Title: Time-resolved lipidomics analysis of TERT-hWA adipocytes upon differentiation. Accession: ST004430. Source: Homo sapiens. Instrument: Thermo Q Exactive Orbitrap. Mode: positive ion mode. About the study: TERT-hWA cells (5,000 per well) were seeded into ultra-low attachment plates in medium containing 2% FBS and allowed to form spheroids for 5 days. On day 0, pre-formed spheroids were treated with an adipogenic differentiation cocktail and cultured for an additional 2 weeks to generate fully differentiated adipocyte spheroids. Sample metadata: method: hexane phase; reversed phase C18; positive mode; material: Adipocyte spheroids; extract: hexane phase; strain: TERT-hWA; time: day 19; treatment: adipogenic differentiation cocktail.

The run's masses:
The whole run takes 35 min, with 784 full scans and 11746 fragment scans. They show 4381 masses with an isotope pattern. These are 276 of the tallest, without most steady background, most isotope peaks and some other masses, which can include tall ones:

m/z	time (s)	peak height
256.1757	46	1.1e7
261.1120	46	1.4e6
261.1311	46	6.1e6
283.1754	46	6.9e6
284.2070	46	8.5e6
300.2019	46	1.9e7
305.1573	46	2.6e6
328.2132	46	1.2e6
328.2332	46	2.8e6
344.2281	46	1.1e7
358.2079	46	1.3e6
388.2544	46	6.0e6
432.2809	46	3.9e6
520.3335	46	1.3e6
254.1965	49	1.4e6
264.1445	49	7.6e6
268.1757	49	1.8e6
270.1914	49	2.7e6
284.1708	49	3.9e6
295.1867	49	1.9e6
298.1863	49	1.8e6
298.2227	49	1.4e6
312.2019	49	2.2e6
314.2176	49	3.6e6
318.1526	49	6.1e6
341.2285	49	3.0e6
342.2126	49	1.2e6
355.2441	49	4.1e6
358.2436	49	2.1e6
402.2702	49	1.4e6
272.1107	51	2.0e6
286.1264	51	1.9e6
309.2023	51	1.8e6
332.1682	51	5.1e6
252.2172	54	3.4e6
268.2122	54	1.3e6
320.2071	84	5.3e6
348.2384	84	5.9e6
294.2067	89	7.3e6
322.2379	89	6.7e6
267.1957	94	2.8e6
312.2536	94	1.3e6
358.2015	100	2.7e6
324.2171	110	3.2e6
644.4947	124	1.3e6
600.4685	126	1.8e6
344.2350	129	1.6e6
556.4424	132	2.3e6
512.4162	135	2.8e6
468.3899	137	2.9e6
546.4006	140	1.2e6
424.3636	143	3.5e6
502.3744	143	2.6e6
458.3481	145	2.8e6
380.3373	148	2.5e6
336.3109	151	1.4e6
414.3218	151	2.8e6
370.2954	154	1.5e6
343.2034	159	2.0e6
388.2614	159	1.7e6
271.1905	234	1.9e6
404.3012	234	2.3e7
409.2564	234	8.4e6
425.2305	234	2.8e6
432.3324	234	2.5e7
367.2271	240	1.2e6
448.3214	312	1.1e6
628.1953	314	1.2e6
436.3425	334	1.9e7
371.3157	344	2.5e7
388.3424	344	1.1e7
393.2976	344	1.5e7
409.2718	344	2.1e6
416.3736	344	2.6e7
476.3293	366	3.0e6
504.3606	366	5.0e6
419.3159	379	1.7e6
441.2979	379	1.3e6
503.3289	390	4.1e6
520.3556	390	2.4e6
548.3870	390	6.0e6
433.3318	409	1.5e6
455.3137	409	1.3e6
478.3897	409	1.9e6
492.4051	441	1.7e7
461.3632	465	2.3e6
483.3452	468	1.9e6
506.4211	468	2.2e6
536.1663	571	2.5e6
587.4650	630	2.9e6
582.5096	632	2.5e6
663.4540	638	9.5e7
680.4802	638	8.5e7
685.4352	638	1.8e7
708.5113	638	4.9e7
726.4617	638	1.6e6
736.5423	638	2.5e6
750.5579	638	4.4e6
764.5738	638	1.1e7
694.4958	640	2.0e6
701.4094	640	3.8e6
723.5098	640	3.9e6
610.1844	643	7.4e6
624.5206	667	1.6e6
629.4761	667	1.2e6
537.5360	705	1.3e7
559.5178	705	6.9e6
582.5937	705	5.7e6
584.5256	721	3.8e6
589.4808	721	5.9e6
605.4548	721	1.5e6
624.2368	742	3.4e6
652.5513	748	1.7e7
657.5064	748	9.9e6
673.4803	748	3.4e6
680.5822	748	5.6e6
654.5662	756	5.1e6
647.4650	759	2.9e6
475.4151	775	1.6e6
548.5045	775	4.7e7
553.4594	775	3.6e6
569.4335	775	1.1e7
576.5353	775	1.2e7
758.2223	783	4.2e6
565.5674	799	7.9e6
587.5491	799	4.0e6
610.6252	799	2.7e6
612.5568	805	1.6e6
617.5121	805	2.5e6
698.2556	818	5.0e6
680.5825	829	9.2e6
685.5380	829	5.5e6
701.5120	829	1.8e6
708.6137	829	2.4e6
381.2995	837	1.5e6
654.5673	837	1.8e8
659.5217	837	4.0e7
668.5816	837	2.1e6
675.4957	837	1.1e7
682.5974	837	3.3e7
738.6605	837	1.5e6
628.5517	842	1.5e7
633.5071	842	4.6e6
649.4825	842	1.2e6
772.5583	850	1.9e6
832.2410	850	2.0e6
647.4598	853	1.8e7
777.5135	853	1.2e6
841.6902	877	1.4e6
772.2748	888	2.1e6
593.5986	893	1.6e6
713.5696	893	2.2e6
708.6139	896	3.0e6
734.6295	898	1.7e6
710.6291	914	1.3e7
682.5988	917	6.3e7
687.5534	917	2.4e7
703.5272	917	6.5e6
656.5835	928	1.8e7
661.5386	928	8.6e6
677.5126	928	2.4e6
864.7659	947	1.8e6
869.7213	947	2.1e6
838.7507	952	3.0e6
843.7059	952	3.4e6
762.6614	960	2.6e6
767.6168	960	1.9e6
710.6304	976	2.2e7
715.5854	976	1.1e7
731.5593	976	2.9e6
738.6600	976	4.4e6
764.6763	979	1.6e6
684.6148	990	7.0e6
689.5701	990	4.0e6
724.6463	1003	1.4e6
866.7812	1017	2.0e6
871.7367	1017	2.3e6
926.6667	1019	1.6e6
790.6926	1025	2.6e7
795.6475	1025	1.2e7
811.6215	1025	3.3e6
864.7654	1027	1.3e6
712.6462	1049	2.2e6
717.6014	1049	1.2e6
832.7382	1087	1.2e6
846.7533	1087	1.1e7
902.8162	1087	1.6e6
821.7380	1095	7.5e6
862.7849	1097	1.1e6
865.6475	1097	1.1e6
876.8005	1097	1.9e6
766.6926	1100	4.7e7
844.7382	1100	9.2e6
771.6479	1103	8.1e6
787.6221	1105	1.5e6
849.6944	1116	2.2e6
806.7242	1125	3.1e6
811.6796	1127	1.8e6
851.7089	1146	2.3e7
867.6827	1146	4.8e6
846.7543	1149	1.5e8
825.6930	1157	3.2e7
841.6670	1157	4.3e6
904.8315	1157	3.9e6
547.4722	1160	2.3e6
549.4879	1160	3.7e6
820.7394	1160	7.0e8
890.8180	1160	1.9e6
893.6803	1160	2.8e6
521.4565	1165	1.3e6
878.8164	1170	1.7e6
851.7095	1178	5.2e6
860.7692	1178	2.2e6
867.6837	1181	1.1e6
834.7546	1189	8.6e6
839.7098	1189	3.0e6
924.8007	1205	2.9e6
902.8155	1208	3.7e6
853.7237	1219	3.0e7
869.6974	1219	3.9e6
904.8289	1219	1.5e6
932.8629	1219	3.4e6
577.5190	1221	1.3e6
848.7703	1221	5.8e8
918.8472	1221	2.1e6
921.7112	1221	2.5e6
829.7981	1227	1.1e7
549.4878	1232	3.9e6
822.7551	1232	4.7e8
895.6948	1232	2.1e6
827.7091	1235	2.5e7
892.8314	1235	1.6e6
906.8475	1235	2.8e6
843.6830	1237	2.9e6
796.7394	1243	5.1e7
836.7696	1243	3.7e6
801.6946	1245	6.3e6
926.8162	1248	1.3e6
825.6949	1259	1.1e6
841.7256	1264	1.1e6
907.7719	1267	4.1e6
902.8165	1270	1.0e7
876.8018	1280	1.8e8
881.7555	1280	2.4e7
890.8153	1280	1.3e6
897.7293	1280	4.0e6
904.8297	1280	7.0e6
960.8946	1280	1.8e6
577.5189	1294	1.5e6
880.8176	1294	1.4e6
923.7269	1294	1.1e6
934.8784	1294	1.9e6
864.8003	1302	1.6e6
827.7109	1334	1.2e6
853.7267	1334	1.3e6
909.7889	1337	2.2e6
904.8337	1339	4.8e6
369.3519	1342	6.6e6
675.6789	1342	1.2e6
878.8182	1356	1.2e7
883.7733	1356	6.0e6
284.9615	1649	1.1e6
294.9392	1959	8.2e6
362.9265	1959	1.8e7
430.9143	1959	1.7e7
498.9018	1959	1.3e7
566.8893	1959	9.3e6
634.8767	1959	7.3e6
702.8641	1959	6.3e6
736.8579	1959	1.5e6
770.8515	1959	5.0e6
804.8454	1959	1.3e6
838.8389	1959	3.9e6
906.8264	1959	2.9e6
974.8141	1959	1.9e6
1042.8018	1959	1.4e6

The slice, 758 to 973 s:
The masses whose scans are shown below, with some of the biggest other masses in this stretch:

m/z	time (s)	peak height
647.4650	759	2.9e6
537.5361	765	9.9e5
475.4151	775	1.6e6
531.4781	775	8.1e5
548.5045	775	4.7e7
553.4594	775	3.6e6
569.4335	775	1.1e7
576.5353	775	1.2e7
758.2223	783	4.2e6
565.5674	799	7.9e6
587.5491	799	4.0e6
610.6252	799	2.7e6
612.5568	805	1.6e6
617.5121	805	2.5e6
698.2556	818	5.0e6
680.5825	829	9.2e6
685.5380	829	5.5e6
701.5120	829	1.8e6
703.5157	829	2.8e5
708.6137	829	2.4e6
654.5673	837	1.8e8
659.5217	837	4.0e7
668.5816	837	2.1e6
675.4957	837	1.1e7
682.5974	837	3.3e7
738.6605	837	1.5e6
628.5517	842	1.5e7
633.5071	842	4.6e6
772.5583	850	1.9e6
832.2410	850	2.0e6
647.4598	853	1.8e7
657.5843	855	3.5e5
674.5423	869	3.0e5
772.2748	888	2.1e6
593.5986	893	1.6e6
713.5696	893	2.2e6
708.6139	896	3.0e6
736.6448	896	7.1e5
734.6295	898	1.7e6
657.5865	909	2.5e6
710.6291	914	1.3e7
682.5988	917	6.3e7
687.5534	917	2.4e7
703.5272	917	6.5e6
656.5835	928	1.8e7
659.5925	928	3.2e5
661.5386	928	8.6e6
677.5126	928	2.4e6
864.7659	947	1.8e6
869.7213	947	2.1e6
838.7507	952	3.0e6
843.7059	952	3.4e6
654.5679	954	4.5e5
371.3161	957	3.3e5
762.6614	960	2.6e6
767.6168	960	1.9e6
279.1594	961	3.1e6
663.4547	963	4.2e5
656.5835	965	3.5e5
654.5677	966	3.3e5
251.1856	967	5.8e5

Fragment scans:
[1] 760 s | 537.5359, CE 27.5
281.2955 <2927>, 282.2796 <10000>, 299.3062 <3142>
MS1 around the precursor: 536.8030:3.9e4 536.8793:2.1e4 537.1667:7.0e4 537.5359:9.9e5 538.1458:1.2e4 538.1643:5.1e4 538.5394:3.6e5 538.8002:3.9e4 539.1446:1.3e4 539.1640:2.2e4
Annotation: [M+H]+ of C34H68N2O2; probably N-[2-(hexadecanoylamino)ethyl]hexadecanamide, CCCCCCCCCCCCCCCC(=O)NCCNC(=O)CCCCCCCCCCCCCCC or a near isomer. (p = 0.73). Class: Fatty Acyls.
Assigned peaks:
299.3062 C18H39N2O+
282.2796 C18H36NO+
281.2955 C18H37N2+

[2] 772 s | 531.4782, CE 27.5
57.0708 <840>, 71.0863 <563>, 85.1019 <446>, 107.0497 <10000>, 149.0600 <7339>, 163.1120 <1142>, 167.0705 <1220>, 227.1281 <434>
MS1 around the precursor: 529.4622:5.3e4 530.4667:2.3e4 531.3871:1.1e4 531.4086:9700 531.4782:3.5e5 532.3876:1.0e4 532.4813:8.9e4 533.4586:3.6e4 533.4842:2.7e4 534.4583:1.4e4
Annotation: [M+H]+ of C35H62O3; probably Irganox 1076, CCCCCCCCCCCCCCCCCCOC(=O)CCc1cc(C(C)(C)C)c(O)c(C(C)(C)C)c1 or a near isomer. (p = 0.77). Class: Fatty Acyls.
Assigned peaks:
167.0705 C9H11O3+
163.1120 C11H15O+
149.0600 C9H9O2+
107.0497 C7H7O+
85.1019 C6H13+
71.0863 C5H11+
57.0708 C4H9+

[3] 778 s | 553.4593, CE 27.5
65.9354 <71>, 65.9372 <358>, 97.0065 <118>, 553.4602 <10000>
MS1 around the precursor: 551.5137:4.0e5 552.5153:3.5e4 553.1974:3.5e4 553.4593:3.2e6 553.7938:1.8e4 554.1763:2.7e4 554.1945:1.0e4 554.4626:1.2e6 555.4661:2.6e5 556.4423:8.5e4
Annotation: Appears at about the same time as scan 2, and the two masses fit one molecule, C35H62O3, as [M+H]+ there and [M+Na]+ here. The ion is then C35H62NaO3+.

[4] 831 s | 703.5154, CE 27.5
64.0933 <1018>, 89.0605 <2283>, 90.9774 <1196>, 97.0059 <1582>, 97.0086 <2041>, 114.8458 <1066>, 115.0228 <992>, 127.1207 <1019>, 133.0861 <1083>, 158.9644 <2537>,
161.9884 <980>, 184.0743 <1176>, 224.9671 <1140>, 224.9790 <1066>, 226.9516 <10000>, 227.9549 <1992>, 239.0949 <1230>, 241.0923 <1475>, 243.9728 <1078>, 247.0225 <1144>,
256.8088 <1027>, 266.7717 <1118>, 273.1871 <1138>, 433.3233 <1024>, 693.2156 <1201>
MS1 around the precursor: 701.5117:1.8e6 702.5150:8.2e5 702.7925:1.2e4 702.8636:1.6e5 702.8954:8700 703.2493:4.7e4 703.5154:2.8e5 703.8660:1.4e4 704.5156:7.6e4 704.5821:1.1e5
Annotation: Fragments with one fitting formula: 133.0861 C6H13O3+, 89.0605 C4H9O2+.

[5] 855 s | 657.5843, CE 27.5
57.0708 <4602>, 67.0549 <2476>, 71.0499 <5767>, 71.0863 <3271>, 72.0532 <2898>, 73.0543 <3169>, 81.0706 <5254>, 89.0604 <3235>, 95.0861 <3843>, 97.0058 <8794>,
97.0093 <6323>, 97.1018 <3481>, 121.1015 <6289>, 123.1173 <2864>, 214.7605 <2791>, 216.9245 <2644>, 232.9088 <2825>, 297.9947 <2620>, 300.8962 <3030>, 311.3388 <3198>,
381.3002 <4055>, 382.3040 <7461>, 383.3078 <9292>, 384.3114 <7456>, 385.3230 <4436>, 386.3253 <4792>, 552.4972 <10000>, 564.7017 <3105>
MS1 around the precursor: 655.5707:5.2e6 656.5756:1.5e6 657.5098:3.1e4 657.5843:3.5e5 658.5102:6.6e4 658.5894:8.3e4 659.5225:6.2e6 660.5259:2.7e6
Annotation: Fragments with one fitting formula: 123.1173 C9H15+, 121.1015 C9H13+, 97.1018 C7H13+, 95.0861 C7H11+, 89.0604 C4H9O2+, 81.0706 C6H9+, 71.0863 C5H11+, 71.0499 C4H7O+, 67.0549 C5H7+.

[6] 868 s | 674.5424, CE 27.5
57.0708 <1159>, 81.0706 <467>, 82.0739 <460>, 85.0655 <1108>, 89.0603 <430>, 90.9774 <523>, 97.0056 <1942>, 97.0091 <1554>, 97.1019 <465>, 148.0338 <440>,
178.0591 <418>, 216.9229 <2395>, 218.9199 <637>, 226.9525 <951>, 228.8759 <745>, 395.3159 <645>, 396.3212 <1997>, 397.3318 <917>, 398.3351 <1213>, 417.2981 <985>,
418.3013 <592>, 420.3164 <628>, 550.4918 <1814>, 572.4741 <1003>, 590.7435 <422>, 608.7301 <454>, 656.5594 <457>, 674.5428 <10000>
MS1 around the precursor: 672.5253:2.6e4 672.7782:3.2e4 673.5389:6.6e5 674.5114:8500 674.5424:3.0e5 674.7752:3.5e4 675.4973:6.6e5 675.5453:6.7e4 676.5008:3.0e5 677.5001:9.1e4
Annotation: Ion formula C40H74NaO6+; adduct and structure open. The selected precursor is its M+1 isotope peak.

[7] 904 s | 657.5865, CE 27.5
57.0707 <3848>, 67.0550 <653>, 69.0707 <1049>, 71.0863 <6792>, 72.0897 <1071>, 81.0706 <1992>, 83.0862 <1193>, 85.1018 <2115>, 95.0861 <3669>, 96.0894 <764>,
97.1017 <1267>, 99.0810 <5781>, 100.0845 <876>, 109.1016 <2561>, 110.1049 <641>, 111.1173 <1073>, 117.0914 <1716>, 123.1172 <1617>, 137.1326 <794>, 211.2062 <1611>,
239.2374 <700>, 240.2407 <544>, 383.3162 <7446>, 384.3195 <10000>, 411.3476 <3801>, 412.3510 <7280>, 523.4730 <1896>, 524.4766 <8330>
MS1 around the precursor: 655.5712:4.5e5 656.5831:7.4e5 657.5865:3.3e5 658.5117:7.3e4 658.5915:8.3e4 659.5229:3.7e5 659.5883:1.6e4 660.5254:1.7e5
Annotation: Ion formula C39H78NO6+; adduct and structure open. (p = 0.96) Class: Glycerolipids. The selected precursor is its M+1 isotope peak.

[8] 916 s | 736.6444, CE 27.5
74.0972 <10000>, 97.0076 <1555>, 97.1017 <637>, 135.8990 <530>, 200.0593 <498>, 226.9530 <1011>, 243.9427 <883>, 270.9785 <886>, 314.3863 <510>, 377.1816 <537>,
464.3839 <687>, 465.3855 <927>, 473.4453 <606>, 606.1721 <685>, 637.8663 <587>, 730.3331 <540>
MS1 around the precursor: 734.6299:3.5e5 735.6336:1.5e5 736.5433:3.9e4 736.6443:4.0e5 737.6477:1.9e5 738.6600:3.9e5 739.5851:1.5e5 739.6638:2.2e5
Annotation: Fragments with one fitting formula: 97.1017 C7H13+, 74.0972 C4H12N+.

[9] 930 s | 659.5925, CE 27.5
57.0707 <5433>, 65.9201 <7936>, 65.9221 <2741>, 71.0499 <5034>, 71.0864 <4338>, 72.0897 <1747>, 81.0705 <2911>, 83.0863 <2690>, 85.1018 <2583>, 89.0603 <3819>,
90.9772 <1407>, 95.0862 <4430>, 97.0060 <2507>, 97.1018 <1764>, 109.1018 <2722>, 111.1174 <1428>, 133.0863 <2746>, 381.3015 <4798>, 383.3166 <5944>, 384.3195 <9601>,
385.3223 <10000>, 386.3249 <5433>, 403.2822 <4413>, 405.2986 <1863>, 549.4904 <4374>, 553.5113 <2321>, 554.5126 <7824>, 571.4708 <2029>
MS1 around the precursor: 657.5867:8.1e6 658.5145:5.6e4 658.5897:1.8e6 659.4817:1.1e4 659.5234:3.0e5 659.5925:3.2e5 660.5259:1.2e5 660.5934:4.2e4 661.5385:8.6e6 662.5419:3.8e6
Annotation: Fragments with one fitting formula: 133.0863 C6H13O3+, 111.1174 C8H15+, 109.1018 C8H13+, 97.1018 C7H13+, 95.0862 C7H11+, 89.0603 C4H9O2+, 85.1018 C6H13+, 83.0863 C6H11+, 81.0705 C6H9+, 71.0864 C5H11+, 71.0499 C4H7O+.

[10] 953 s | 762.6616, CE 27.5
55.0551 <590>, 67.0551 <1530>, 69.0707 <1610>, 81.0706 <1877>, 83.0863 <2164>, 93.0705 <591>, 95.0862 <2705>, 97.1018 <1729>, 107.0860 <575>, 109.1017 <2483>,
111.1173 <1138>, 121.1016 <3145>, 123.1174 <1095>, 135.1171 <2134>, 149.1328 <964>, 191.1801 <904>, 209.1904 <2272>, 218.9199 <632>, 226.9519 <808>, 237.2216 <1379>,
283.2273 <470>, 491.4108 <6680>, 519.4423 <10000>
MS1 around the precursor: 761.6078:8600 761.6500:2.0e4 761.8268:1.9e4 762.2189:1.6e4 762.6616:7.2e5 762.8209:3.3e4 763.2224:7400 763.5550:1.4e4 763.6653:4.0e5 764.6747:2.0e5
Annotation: Lipid: TG 44:3 (C47H84O6, [M+NH4]+).
Assigned peaks:
519.4423 C33H59O4+
491.4108 C31H55O4+
283.2273 C17H31O3+
237.2216 C16H29O+
209.1904 C14H25O+
191.1801 C14H23+
149.1328 C11H17+
135.1171 C10H15+
123.1174 C9H15+
121.1016 C9H13+
111.1173 C8H15+
109.1017 C8H13+
107.0860 C8H11+
97.1018 C7H13+
95.0862 C7H11+
93.0705 C7H9+
83.0863 C6H11+
81.0706 C6H9+
69.0707 C5H9+
67.0551 C5H7+
55.0551 C4H7+

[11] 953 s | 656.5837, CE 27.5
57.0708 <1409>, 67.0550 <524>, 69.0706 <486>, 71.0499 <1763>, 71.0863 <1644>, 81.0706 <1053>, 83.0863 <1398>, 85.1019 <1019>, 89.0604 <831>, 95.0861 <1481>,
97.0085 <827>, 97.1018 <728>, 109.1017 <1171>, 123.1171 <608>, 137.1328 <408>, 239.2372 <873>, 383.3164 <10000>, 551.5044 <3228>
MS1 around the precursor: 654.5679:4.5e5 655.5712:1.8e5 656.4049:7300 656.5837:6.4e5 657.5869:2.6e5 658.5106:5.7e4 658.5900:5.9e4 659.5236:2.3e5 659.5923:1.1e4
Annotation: Lipid: TG 36:0 (C39H74O6, [M+NH4]+).
Assigned peaks:
551.5044 C35H67O4+
383.3164 C23H43O4+
239.2372 C16H31O+
137.1328 C10H17+
123.1171 C9H15+
109.1017 C8H13+
97.1018 C7H13+
95.0861 C7H11+
85.1019 C6H13+
83.0863 C6H11+
81.0706 C6H9+
71.0863 C5H11+
71.0499 C4H7O+
69.0706 C5H9+
67.0550 C5H7+
57.0708 C4H9+

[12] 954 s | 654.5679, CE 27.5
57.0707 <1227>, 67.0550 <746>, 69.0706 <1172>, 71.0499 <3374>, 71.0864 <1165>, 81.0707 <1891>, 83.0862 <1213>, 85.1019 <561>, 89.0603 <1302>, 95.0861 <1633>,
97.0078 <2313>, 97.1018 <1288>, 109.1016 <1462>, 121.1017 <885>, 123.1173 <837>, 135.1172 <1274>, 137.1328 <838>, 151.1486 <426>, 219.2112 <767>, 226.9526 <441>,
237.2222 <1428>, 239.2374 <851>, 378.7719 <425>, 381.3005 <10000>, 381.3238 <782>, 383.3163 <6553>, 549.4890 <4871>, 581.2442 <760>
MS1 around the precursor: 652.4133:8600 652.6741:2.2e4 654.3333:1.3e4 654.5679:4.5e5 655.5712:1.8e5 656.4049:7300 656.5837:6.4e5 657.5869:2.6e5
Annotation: Likely formula C39H72O6 ([M+NH4]+, ion C39H76NO6+). (p = 0.97). Class: Glycerolipids.
Assigned peaks:
549.4890 C35H65O4+
383.3163 C23H43O4+
381.3005 C23H41O4+
239.2374 C16H31O+
237.2222 C16H29O+
219.2112 C16H27+
151.1486 C11H19+
137.1328 C10H17+
135.1172 C10H15+
123.1173 C9H15+
121.1017 C9H13+
109.1016 C8H13+
97.1018 C7H13+
95.0861 C7H11+
85.1019 C6H13+
83.0862 C6H11+
81.0707 C6H9+
71.0864 C5H11+
71.0499 C4H7O+
69.0706 C5H9+
67.0550 C5H7+
57.0707 C4H9+

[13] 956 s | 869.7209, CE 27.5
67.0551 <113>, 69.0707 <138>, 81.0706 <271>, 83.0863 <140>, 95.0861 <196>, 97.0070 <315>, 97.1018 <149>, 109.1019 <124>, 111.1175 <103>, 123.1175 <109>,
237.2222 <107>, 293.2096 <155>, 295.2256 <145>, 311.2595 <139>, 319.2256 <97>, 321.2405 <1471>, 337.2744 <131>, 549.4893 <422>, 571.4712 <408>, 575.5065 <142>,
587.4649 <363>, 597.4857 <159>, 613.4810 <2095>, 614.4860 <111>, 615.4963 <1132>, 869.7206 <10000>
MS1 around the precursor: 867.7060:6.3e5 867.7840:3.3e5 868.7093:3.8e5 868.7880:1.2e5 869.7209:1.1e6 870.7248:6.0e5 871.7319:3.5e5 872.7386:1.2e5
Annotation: Ion formula probably C53H98NaO7+.
Assigned peaks:
869.7206 C53H98NaO7+ (precursor)
615.4963 C37H68NaO5+
613.4810 C37H66NaO5+
597.4857 C37H66NaO4+
587.4649 C35H64NaO5+
575.5065 C37H67O4+
571.4712 C35H64NaO4+
337.2744 C21H37O3+
321.2405 C18H34NaO3+
319.2256 C18H32NaO3+
311.2595 C19H35O3+
295.2256 C16H32NaO3+
293.2096 C16H30NaO3+
237.2222 C16H29O+
123.1175 C9H15+
111.1175 C8H15+
109.1019 C8H13+
97.1018 C7H13+
95.0861 C7H11+
83.0863 C6H11+
81.0706 C6H9+
69.0707 C5H9+
67.0551 C5H7+

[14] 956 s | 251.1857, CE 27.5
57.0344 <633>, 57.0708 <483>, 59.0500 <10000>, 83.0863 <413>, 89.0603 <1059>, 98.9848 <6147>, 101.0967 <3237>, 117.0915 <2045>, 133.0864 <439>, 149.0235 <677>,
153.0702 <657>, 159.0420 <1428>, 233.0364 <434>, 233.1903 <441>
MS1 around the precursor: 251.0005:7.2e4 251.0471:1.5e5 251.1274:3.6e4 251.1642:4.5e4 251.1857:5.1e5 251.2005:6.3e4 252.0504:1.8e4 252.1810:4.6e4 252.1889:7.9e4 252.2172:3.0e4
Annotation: Likely formula C12H26O5 ([M+H]+, ion C12H27O5+). (p = 0.98). Class: Organooxygen compounds.
Assigned peaks:
133.0864 C6H13O3+
117.0915 C6H13O2+
101.0967 C6H13O+
89.0603 C4H9O2+
83.0863 C6H11+
59.0500 C3H7O+
57.0708 C4H9+
57.0344 C3H5O+
Possible structures for C12H26O5 [M+H]+ (probability):
Tetrapropylene glycol, CC(O)COC(C)COC(C)COC(C)CO (0.31)
1-[2-[2-(2-hydroxypropoxy)propoxy]propoxy]propan-2-ol, CC(O)COCC(C)OCC(C)OCC(C)O (0.06)
3-[3-[3-(3-hydroxypropoxy)propoxy]propoxy]propan-1-ol, OCCCOCCCOCCCOCCCO (0.05)
CC(O)COC(C)COCC(C)OCC(C)O (0.03)
none of these (0.55)

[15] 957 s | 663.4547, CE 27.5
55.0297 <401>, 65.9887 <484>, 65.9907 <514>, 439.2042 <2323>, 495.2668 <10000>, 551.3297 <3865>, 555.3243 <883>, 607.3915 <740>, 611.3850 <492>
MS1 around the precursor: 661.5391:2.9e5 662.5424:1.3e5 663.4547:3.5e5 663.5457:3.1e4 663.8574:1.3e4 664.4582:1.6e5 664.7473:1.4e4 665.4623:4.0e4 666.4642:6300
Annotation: Putatively Tris(2,4-di-tert-butylphenyl)phosphate (C42H63O4P, [M+H]+): CC(C)(C)c1ccc(OP(=O)(Oc2ccc(C(C)(C)C)cc2C(C)(C)C)Oc2ccc(C(C)(C)C)cc2C(C)(C)C)c(C(C)(C)C)c1. Compound class: Organic acids and derivatives > Organic phosphoric acids and derivatives.
Assigned peaks:
607.3915 C38H56O4P+
551.3297 C34H48O4P+
495.2668 C30H40O4P+
439.2042 C26H32O4P+

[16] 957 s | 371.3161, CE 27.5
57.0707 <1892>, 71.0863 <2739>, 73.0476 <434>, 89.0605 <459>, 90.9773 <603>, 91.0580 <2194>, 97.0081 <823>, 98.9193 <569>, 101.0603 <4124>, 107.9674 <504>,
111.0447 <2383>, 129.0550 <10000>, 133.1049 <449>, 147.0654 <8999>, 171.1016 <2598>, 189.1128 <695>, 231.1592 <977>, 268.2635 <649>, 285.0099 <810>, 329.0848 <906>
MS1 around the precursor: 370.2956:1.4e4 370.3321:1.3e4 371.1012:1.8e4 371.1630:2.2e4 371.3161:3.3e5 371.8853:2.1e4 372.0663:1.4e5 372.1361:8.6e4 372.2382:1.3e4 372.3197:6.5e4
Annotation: C22H42O4, [M+H]+: Di(2-ethylhexyl) adipate or an isomer (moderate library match). O(CC(CC)CCCC)C(=O)CCCCC(=O)OCC(CC)CCCC. (Fatty Acyls).
Assigned peaks:
147.0654 C6H11O4+
129.0550 C6H9O3+
111.0447 C6H7O2+
101.0603 C5H9O2+
71.0863 C5H11+
57.0707 C4H9+

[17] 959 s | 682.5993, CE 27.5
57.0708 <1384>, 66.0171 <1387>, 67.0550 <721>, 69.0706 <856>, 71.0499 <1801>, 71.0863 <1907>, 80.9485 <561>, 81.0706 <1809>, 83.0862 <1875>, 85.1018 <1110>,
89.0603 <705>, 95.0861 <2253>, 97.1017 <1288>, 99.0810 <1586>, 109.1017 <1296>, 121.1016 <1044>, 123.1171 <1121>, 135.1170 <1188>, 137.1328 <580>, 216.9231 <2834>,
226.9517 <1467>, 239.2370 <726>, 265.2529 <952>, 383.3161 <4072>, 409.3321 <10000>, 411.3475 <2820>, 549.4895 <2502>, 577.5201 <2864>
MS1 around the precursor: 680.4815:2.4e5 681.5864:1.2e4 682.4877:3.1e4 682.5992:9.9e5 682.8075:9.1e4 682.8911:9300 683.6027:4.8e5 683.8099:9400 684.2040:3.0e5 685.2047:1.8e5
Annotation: triacylglycerol; TG 38:1; C41H76O6; [M+NH4]+.
Assigned peaks:
577.5201 C37H69O4+
549.4895 C35H65O4+
411.3475 C25H47O4+
409.3321 C25H45O4+
383.3161 C23H43O4+
265.2529 C18H33O+
239.2370 C16H31O+
137.1328 C10H17+
135.1170 C10H15+
123.1171 C9H15+
121.1016 C9H13+
109.1017 C8H13+
99.0810 C6H11O+
97.1017 C7H13+
95.0861 C7H11+
85.1018 C6H13+
83.0862 C6H11+
81.0706 C6H9+
71.0863 C5H11+
71.0499 C4H7O+
69.0706 C5H9+
67.0550 C5H7+
57.0708 C4H9+

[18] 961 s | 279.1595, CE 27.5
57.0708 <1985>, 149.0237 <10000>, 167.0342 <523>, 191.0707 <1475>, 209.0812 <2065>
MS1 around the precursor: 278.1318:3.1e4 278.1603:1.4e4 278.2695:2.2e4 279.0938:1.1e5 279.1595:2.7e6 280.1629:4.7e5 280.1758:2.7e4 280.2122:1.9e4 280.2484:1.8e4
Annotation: Likely formula C16H22O4 ([M+H]+, ion C16H23O4+). (p = 0.96). Class: Benzene and substituted derivatives.
Assigned peaks:
209.0812 C11H13O4+
191.0707 C11H11O3+
167.0342 C8H7O4+
149.0237 C8H5O3+
57.0708 C4H9+
Possible structures for C16H22O4 [M+H]+ (probability):
2-O-pentan-2-yl 1-O-propyl benzene-1,2-dicarboxylate, CCCOC(=O)c1ccccc1C(=O)OC(C)CCC (0.06)
Dibutyl phthalate, CCCCOC(=O)c1ccccc1C(=O)OCCCC (0.04)
Diisobutyl phthalate, CC(C)COC(=O)c1ccccc1C(=O)OCC(C)C (0.03)
none of these (0.87)

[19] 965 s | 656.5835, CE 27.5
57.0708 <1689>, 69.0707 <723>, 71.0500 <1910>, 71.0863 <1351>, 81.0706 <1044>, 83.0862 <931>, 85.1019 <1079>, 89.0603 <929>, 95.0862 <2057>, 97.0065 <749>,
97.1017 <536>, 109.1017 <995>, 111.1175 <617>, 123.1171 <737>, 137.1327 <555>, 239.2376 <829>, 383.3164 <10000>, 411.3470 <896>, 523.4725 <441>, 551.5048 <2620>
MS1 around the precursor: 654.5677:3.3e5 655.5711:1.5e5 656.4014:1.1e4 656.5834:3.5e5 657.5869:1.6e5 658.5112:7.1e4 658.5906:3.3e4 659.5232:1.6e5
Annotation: Lipid: TG 36:0 (C39H74O6, [M+NH4]+).
Assigned peaks:
551.5048 C35H67O4+
523.4725 C33H63O4+
411.3470 C25H47O4+
383.3164 C23H43O4+
239.2376 C16H31O+
137.1327 C10H17+
123.1171 C9H15+
111.1175 C8H15+
109.1017 C8H13+
97.1017 C7H13+
95.0862 C7H11+
85.1019 C6H13+
83.0862 C6H11+
81.0706 C6H9+
71.0863 C5H11+
71.0500 C4H7O+
69.0707 C5H9+
57.0708 C4H9+

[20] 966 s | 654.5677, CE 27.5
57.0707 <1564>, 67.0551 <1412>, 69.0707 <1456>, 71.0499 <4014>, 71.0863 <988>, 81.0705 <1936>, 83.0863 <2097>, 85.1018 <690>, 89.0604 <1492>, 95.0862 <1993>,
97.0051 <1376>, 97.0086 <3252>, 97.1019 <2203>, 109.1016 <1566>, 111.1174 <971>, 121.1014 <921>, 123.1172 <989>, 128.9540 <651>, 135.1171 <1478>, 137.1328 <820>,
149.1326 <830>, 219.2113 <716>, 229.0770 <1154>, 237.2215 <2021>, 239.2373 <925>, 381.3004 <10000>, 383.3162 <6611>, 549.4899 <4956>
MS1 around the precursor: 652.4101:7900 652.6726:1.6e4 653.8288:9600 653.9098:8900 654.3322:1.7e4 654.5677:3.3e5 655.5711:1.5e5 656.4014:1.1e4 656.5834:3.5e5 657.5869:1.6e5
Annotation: Likely formula C39H72O6 ([M+NH4]+, ion C39H76NO6+). (p = 0.97). Class: Glycerolipids.
Assigned peaks:
549.4899 C35H65O4+
383.3162 C23H43O4+
381.3004 C23H41O4+
239.2373 C16H31O+
237.2215 C16H29O+
219.2113 C16H27+
149.1326 C11H17+
137.1328 C10H17+
135.1171 C10H15+
123.1172 C9H15+
121.1014 C9H13+
111.1174 C8H15+
109.1016 C8H13+
97.1019 C7H13+
95.0862 C7H11+
85.1018 C6H13+
83.0863 C6H11+
81.0705 C6H9+
71.0863 C5H11+
71.0499 C4H7O+
69.0707 C5H9+
67.0551 C5H7+
57.0707 C4H9+

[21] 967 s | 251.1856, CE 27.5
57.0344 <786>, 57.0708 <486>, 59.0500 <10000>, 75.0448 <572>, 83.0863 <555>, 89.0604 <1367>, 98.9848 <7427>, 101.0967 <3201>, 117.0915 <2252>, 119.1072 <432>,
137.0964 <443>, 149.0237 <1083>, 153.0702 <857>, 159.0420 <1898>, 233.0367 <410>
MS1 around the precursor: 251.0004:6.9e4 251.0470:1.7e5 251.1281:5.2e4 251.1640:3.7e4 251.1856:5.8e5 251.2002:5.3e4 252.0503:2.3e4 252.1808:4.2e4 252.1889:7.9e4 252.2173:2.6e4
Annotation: Likely formula C12H26O5 ([M+H]+, ion C12H27O5+). (p = 0.98). Class: Organooxygen compounds.
Assigned peaks:
137.0964 C9H13O+
119.1072 C6H15O2+
117.0915 C6H13O2+
101.0967 C6H13O+
89.0604 C4H9O2+
83.0863 C6H11+
75.0448 C3H7O2+
59.0500 C3H7O+
57.0708 C4H9+
57.0344 C3H5O+
Possible structures for C12H26O5 [M+H]+ (probability):
Tetrapropylene glycol, CC(O)COC(C)COC(C)COC(C)CO (0.31)
1-[2-[2-(2-hydroxypropoxy)propoxy]propoxy]propan-2-ol, CC(O)COCC(C)OCC(C)OCC(C)O (0.06)
3-[3-[3-(3-hydroxypropoxy)propoxy]propoxy]propan-1-ol, OCCCOCCCOCCCOCCCO (0.05)
CC(O)COC(C)COCC(C)OCC(C)O (0.03)
none of these (0.55)

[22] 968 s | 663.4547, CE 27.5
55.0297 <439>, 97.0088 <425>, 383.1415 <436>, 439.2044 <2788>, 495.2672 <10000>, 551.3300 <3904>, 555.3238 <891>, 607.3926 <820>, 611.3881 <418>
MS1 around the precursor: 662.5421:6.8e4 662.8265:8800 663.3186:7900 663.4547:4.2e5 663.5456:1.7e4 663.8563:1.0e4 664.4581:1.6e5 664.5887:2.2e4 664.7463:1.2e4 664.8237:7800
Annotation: Putatively Tris(2,4-di-tert-butylphenyl)phosphate (C42H63O4P, [M+H]+): CC(C)(C)c1ccc(OP(=O)(Oc2ccc(C(C)(C)C)cc2C(C)(C)C)Oc2ccc(C(C)(C)C)cc2C(C)(C)C)c(C(C)(C)C)c1. (Organic phosphoric acids and derivatives).
Assigned peaks:
607.3926 C38H56O4P+
551.3300 C34H48O4P+
495.2672 C30H40O4P+
439.2044 C26H32O4P+
383.1415 C22H24O4P+

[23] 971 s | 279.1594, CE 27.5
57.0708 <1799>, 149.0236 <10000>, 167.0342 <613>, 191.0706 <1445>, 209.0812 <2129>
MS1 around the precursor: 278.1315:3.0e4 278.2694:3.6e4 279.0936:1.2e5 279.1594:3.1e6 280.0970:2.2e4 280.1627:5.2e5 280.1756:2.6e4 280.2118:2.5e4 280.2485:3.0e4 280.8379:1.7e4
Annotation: Likely formula C16H22O4 ([M+H]+, ion C16H23O4+). (p = 0.96). Class: Benzene and substituted derivatives.
Assigned peaks:
209.0812 C11H13O4+
191.0706 C11H11O3+
167.0342 C8H7O4+
149.0236 C8H5O3+
57.0708 C4H9+
Possible structures for C16H22O4 [M+H]+ (probability):
2-O-pentan-2-yl 1-O-propyl benzene-1,2-dicarboxylate, CCCOC(=O)c1ccccc1C(=O)OC(C)CCC (0.06)
Dibutyl phthalate, CCCCOC(=O)c1ccccc1C(=O)OCCCC (0.04)
Diisobutyl phthalate, CC(C)COC(=O)c1ccccc1C(=O)OCC(C)C (0.03)
none of these (0.87)

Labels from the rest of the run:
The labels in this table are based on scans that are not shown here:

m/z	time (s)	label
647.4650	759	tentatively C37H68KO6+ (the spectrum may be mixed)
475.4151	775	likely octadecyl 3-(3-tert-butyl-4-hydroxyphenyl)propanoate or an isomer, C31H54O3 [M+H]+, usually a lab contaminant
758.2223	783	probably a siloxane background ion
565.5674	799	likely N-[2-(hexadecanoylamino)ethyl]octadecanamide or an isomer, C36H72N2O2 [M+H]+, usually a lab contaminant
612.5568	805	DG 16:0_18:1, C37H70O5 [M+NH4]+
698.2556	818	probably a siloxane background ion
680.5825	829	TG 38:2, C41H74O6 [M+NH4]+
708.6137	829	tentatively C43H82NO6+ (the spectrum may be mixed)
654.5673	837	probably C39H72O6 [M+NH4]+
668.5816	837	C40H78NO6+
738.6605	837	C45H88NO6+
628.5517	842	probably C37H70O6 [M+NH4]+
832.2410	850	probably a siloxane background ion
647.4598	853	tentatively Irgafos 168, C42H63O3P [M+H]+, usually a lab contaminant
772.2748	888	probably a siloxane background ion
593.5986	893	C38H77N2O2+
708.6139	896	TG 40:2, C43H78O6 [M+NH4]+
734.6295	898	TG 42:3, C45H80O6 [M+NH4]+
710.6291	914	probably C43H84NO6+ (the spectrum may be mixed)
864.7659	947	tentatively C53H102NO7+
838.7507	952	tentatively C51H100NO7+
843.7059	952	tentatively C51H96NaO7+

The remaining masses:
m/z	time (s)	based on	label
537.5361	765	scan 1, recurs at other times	likely N-[2-(hexadecanoylamino)ethyl]hexadecanamide or an isomer, C34H68N2O2 [M+H]+, usually a lab contaminant (perhaps background, or a peak's tail)
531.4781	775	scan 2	likely Irganox 1076 or an isomer, C35H62O3 [M+H]+, usually a lab contaminant
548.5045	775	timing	probably [M+NH4]+ of the molecule that gives 531.4781 (likely Irganox 1076 or an isomer), usually a lab contaminant
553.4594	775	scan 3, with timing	probably [M+Na]+ of the molecule that gives 531.4781 (likely Irganox 1076 or an isomer), usually a lab contaminant
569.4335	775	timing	probably [M+K]+ of the molecule that gives 531.4781 (likely Irganox 1076 or an isomer), usually a lab contaminant
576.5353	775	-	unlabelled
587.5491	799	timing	probably [M+Na]+ of the molecule that gives 565.5674 (likely N-[2-(hexadecanoylamino)ethyl]octadecanamide or an isomer), usually a lab contaminant
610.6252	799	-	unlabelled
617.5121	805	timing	probably [M+Na]+ of the molecule that gives 612.5568 (DG 16:0_18:1)
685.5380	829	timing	probably [M+Na]+ of the molecule that gives 680.5825 (TG 38:2)
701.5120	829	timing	probably [M+K]+ of the molecule that gives 680.5825 (TG 38:2)
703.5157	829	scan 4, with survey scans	probably an isotope peak of 701.5120
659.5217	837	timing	probably [M+Na]+ of the molecule that gives 654.5673 (C39H72O6)
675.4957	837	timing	probably [M+K]+ of the molecule that gives 654.5673 (C39H72O6)
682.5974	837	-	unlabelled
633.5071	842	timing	probably [M+Na]+ of the molecule that gives 628.5517 (C37H70O6)
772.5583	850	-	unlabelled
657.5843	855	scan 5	unlabelled
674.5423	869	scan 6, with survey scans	probably an isotope peak of 673.5389
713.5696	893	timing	probably [M+Na]+ of the molecule that gives 708.6139 (TG 40:2)
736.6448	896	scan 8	unlabelled
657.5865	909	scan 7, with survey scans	probably an isotope peak of 656.5831
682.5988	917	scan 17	TG 38:1, C41H76O6 [M+NH4]+
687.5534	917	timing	probably [M+Na]+ of the molecule that gives 682.5988 (TG 38:1)
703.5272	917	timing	probably [M+K]+ of the molecule that gives 682.5988 (TG 38:1)
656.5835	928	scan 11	TG 36:0, C39H74O6 [M+NH4]+
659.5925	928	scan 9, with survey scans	probably an isotope peak of 656.5835
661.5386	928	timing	probably [M+Na]+ of the molecule that gives 656.5835 (TG 36:0)
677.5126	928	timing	probably [M+K]+ of the molecule that gives 656.5835 (TG 36:0)
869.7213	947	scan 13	tentatively C53H98NaO7+
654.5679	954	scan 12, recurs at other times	probably C39H72O6 [M+NH4]+ (perhaps background, or a peak's tail)
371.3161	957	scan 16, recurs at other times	tentatively Di(2-ethylhexyl) adipate or an isomer, C22H42O4 [M+H]+, usually a lab contaminant (perhaps background, or a peak's tail)
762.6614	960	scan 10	TG 44:3, C47H84O6 [M+NH4]+
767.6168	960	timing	probably [M+Na]+ of the molecule that gives 762.6614 (TG 44:3)
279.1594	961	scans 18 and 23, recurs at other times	probably C16H22O4 [M+H]+ (perhaps background, or a peak's tail)
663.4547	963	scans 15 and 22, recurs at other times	putatively Tris(2,4-di-tert-butylphenyl)phosphate, C42H63O4P [M+H]+, usually a lab contaminant (perhaps background, or a peak's tail)
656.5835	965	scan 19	TG 36:0, C39H74O6 [M+NH4]+
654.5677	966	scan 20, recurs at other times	probably C39H72O6 [M+NH4]+ (perhaps background, or a peak's tail)
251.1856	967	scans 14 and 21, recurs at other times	probably C12H26O5 [M+H]+ (perhaps background, or a peak's tail)

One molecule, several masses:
- At 775 s, 4 masses probably come from one molecule, likely Irganox 1076 or an isomer (C35H62O3), usually a lab contaminant: 531.4781 [M+H]+, 553.4594 [M+Na]+, 548.5045 [M+NH4]+ and 569.4335 [M+K]+.
- At 799 s, 2 masses probably come from one molecule, likely N-[2-(hexadecanoylamino)ethyl]octadecanamide or an isomer (C36H72N2O2), usually a lab contaminant: 565.5674 [M+H]+ and 587.5491 [M+Na]+.
- At 805 s, 2 masses probably come from one molecule, DG 16:0_18:1 (C37H70O5): 612.5568 [M+NH4]+ and 617.5121 [M+Na]+.
- At 829 s, 3 masses probably come from one molecule, TG 38:2 (C41H74O6): 680.5825 [M+NH4]+, 685.5380 [M+Na]+ and 701.5120 [M+K]+.
- At 837 s, 3 masses probably come from one molecule, C39H72O6: 654.5673 [M+NH4]+, 659.5217 [M+Na]+ and 675.4957 [M+K]+.
- At 842 s, 2 masses probably come from one molecule, C37H70O6: 628.5517 [M+NH4]+ and 633.5071 [M+Na]+.
- At 896 s, 2 masses probably come from one molecule, TG 40:2 (C43H78O6): 708.6139 [M+NH4]+ and 713.5696 [M+Na]+.
- At 917 s, 3 masses probably come from one molecule, TG 38:1 (C41H76O6): 682.5988 [M+NH4]+, 687.5534 [M+Na]+ and 703.5272 [M+K]+.
- At 928 s, 3 masses probably come from one molecule, TG 36:0 (C39H74O6): 656.5835 [M+NH4]+, 661.5386 [M+Na]+ and 677.5126 [M+K]+.
- At 960 s, 2 masses probably come from one molecule, TG 44:3 (C47H84O6): 762.6614 [M+NH4]+ and 767.6168 [M+Na]+.